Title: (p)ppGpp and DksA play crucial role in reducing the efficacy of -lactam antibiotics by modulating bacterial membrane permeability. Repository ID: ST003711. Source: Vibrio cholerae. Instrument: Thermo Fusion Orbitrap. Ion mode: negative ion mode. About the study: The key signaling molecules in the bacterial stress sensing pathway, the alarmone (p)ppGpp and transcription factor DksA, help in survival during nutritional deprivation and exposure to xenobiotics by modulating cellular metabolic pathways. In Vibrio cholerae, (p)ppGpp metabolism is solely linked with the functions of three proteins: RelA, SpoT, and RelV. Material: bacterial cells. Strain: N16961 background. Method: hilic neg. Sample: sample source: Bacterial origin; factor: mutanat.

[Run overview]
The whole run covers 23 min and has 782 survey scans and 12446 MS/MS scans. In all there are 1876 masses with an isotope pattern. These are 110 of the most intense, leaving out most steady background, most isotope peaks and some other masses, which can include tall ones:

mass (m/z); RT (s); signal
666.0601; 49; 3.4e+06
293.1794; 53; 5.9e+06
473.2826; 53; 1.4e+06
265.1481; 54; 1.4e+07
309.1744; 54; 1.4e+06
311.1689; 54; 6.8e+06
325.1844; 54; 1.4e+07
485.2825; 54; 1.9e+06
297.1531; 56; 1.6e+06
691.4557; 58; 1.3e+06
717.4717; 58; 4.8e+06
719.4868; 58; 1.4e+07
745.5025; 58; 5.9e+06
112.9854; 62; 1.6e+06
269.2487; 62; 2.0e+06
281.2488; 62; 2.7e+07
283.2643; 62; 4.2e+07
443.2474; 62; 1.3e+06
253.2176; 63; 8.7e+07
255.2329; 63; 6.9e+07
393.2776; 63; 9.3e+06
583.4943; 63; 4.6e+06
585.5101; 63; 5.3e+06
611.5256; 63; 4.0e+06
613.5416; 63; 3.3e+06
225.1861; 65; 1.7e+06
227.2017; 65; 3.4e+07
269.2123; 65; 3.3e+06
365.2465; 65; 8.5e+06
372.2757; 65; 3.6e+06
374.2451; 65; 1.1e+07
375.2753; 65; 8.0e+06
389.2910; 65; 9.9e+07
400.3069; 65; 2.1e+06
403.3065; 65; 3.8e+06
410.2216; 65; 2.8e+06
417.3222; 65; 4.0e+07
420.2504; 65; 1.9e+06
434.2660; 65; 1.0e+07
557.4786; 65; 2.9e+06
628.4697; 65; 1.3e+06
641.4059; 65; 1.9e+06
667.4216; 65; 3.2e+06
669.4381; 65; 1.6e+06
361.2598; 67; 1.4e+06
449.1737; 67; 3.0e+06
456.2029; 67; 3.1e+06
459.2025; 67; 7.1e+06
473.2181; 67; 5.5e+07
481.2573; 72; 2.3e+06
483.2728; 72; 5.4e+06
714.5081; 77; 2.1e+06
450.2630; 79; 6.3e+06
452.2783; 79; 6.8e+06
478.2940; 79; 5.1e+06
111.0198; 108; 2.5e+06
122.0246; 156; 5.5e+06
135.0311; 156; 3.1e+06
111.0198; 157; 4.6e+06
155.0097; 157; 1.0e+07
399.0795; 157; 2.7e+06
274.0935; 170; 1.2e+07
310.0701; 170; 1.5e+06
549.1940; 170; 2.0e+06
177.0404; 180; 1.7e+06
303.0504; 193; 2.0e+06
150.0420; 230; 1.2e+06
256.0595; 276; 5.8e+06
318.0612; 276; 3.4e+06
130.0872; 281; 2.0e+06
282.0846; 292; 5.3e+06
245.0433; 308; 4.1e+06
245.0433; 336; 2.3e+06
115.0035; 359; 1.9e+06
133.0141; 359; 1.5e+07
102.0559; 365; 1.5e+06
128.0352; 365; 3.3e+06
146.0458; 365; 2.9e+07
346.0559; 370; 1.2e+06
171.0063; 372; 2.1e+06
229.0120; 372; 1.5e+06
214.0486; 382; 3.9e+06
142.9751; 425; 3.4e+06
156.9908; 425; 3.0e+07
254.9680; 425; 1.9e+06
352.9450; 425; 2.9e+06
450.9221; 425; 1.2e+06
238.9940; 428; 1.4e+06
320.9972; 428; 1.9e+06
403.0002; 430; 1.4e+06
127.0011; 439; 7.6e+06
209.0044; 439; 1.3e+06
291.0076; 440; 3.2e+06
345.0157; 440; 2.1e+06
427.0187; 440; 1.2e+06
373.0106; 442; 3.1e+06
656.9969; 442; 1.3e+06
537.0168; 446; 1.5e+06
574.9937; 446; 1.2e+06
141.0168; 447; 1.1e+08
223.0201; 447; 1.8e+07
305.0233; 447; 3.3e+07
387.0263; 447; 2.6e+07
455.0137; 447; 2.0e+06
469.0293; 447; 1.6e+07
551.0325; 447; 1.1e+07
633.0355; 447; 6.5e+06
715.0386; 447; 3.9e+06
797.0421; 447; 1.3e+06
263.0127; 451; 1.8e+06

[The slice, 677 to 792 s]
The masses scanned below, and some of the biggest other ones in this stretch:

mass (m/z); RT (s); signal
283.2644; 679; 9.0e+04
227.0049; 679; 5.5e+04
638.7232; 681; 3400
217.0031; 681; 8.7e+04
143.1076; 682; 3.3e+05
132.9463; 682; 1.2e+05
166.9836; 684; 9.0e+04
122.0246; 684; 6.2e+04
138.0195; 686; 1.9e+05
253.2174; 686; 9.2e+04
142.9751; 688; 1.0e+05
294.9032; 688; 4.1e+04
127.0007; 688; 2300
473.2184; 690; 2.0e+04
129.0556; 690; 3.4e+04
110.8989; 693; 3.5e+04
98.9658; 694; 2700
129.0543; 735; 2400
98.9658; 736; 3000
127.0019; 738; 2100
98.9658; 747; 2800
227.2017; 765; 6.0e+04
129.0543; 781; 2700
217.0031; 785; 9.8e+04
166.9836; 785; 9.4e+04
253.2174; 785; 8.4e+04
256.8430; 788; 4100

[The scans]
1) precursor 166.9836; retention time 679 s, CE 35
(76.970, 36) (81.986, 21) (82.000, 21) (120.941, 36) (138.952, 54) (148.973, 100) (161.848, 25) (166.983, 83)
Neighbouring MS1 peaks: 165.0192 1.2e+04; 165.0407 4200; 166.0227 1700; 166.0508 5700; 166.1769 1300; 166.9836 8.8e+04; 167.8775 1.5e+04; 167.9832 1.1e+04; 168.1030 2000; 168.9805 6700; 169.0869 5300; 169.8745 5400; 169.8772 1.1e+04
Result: Likely inorganic or metal-containing ion. (p = 0.80)

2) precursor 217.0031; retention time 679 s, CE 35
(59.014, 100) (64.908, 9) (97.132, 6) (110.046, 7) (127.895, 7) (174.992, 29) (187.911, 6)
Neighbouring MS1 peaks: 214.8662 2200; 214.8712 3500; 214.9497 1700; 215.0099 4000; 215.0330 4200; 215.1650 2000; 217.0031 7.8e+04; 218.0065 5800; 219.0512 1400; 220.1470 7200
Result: Neutral losses: C2H2O to 174.992. Formula candidates: C4H11O6P2- 0.29; C5H5N4O4S- 0.09.

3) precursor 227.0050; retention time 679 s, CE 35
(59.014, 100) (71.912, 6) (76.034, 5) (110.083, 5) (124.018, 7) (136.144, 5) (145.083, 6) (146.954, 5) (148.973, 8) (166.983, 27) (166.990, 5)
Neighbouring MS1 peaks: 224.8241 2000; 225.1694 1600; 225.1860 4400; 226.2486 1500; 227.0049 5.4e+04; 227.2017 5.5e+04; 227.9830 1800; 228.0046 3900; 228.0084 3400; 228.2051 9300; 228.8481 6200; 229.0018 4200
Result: Formula candidates: C6H11O5S2- 0.30. The spectrum may be mixed.

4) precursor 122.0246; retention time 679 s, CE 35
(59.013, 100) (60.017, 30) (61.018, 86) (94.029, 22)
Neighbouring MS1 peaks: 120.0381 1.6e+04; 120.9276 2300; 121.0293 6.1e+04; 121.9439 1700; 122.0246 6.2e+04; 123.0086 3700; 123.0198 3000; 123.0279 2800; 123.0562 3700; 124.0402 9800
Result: Ion C6H4NO2-, likely [M-H]- of C6H5NO2; structure open.

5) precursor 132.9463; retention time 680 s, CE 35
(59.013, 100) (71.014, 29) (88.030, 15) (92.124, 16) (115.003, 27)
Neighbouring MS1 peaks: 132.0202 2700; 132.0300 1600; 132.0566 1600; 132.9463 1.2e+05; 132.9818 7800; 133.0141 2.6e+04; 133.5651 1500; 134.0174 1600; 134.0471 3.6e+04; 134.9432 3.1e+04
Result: Unknown.

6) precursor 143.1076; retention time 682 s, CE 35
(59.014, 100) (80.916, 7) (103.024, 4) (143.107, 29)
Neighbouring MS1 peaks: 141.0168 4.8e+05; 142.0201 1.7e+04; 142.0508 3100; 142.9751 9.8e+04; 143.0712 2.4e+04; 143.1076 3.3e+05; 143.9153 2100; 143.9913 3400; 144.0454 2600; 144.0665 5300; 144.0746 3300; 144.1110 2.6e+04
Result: Ion C8H15O2-, likely [M-H]- of C8H16O2; structure open. (p = 0.82).
Candidates for C8H16O2 [M-H]-, with the chance of each: Hexyl acetate, CCCCCCOC(C)=O, p=19%; octanoate, CCCCCCCC(=O)O, p=7%; 5,5-dimethylhexanoic acid, CC(C)(C)CCCC(=O)O, p=3%; Valproic acid, CCCC(CCC)C(=O)O, p=3%; not listed, p=68%
Peak formulas, by exact mass: m/z 59.014 C2H3O2-; m/z 143.107 C8H15O2- precursor

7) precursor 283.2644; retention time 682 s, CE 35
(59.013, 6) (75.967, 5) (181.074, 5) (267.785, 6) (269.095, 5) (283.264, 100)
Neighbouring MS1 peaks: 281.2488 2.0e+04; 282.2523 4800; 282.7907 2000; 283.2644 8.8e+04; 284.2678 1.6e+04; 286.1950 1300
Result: Ion formula C18H35O2-; adduct and structure open.

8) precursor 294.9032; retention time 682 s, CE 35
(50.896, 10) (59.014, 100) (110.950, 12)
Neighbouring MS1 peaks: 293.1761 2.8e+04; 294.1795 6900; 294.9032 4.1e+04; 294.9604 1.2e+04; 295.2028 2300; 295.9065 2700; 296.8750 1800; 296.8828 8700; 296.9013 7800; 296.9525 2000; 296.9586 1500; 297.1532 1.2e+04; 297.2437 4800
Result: Reads as salt cluster ion (C4H6O8ClK2-). This scan alone may not settle the call. (p = 0.94)

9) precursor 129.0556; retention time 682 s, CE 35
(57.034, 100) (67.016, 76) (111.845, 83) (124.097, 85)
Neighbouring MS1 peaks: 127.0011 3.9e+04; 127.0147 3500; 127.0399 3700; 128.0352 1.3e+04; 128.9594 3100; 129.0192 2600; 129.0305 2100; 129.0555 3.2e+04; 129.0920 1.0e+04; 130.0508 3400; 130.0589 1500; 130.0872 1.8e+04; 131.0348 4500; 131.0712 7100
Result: Ion formula C6H9O3-; adduct and structure open. Some main peaks are unassigned, so the spectrum may be mixed.

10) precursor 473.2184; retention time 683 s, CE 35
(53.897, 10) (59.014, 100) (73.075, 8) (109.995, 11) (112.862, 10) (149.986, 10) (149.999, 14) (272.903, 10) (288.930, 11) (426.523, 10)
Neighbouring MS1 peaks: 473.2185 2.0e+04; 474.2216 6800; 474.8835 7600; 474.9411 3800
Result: Tentative composition C26H33O8-. (p = 0.65).
Peak formulas, by exact mass: m/z 59.014 C2H3O2-

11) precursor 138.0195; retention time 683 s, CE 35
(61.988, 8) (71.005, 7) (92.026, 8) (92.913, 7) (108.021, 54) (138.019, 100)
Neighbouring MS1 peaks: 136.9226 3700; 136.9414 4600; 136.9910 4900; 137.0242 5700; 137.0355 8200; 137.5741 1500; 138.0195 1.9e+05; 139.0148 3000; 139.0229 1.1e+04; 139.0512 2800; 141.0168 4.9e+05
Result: Ion formula C6H4NO3-; adduct and structure open.

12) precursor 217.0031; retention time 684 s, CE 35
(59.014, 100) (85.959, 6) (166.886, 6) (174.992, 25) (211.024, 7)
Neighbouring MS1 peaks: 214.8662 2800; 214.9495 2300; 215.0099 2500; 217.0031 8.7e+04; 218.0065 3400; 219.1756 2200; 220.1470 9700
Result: Neutral losses: C2H2O to 174.992. Formula candidates: C4H11O6P2- 0.10.

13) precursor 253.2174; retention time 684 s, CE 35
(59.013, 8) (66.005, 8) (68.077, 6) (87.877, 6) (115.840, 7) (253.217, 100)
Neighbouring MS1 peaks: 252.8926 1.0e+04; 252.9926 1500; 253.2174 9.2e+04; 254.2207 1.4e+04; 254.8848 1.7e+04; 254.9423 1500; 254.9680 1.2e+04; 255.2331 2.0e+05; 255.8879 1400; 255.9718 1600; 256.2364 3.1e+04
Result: Tentative composition C16H29O2-.

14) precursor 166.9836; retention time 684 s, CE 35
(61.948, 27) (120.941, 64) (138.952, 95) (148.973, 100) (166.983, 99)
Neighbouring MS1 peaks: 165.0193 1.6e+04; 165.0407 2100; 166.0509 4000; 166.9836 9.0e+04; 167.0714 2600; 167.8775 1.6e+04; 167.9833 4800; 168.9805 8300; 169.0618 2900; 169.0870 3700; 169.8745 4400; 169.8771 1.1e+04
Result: Likely inorganic or metal-containing ion. This scan alone may not settle the call. (p = 0.78)

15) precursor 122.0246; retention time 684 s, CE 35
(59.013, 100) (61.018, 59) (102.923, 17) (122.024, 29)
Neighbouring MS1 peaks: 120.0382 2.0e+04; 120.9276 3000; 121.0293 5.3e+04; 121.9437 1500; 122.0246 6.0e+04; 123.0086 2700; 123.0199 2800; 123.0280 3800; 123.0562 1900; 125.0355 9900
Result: Ion formula C6H4NO2-; adduct and structure open.

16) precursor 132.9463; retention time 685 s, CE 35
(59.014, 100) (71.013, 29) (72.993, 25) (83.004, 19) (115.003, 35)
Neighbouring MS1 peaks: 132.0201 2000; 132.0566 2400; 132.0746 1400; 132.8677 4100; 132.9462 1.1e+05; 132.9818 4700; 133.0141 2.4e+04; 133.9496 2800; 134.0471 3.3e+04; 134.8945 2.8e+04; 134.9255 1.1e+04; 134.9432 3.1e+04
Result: Not annotated.

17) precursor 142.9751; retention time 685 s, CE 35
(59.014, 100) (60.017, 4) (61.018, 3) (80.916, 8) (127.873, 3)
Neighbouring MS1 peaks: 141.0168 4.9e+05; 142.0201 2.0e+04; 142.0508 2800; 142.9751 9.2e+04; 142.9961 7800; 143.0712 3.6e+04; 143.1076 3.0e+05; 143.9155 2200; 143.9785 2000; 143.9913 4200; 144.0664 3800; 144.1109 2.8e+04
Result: Tentative composition C2H4ClO5-. This ion alone may not settle the call. (p = 0.85) The spectrum may be mixed.

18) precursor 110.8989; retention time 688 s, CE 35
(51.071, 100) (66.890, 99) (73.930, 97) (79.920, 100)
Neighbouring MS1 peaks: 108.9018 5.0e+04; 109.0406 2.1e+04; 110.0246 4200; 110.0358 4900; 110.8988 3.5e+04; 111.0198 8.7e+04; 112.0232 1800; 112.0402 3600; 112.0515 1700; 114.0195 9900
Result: Likely inorganic or metal-containing ion. (p = 0.65) The spectrum may be mixed.

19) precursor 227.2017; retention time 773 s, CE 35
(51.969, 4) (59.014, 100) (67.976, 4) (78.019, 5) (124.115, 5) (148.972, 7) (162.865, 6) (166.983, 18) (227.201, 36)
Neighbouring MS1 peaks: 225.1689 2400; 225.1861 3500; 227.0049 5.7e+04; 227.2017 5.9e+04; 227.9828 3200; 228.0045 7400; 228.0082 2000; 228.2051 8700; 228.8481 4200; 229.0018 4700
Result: Ion C14H27O2-, likely [M-H]- of C14H28O2; structure open. (p = 0.93). Likely class: Fatty Acyls.
Candidates for C14H28O2 [M-H]-, with the chance of each: Dodecyl acetate, CCCCCCCCCCCCOC(C)=O, p=11%; Myristic acid, CCCCCCCCCCCCCC(=O)O, p=10%; not listed, p=79%
Peak formulas, by exact mass: m/z 59.014 C2H3O2-; m/z 227.201 C14H27O2- precursor

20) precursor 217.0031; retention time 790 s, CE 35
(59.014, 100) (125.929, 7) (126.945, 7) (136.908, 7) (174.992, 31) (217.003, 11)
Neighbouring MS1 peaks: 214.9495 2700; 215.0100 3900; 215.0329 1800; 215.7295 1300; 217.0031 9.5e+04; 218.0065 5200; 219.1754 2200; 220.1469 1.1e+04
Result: Neutral losses: C2H2O to 174.992. Formula candidates: C4H11O6P2- 0.19.

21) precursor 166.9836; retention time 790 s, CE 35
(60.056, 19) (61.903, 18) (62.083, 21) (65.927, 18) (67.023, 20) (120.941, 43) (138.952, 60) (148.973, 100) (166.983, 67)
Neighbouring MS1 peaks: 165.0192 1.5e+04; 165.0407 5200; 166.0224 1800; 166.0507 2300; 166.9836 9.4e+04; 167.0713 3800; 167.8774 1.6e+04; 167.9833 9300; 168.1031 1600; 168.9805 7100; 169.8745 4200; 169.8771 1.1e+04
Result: Neutral losses: H2O to 148.973, C2H4 to 138.952, C2H6O to 120.941.

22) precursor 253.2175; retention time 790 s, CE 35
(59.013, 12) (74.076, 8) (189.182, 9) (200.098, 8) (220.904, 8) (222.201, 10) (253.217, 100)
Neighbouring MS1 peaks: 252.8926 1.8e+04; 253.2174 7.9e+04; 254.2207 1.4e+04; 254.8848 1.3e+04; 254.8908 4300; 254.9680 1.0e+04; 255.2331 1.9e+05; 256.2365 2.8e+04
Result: Tentative composition C16H29O2-.

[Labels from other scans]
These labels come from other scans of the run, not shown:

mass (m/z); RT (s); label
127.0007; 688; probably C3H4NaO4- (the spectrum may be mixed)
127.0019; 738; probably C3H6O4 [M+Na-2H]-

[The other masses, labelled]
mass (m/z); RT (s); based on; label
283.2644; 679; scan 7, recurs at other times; probably C18H35O2- (perhaps background, or a peak's tail)
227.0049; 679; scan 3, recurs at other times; not assigned (perhaps background, or a peak's tail)
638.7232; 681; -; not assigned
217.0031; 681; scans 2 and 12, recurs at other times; not assigned (perhaps background, or a peak's tail)
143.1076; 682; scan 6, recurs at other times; probably C8H16O2 [M-H]- (perhaps background, or a peak's tail)
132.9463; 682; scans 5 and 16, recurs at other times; not assigned (perhaps background, or a peak's tail)
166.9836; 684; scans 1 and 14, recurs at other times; probably an inorganic or metal-containing ion (perhaps background, or a peak's tail)
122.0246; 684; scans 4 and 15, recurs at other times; probably C6H5NO2 [M-H]- (perhaps background, or a peak's tail)
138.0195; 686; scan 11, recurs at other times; probably C6H4NO3- (perhaps background, or a peak's tail)
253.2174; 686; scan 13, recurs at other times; tentatively C16H29O2- (perhaps background, or a peak's tail)
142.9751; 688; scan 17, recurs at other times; tentatively C2H4ClO5- (the spectrum may be mixed) (perhaps background, or a peak's tail)
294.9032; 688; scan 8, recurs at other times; probably a salt cluster ion (perhaps background, or a peak's tail)
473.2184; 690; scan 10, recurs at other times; tentatively C26H33O8- (perhaps background, or a peak's tail)
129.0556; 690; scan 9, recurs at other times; probably C6H9O3- (the spectrum may be mixed) (perhaps background, or a peak's tail)
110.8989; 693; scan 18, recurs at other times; probably an inorganic or metal-containing ion (perhaps background, or a peak's tail)
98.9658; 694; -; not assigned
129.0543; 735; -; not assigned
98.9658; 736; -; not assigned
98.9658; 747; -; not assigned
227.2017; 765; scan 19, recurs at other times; probably C14H28O2 [M-H]- (perhaps background, or a peak's tail)
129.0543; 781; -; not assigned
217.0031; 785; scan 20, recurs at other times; not assigned (perhaps background, or a peak's tail)
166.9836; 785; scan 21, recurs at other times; not assigned (perhaps background, or a peak's tail)
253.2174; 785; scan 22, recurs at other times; tentatively C16H29O2- (perhaps background, or a peak's tail)
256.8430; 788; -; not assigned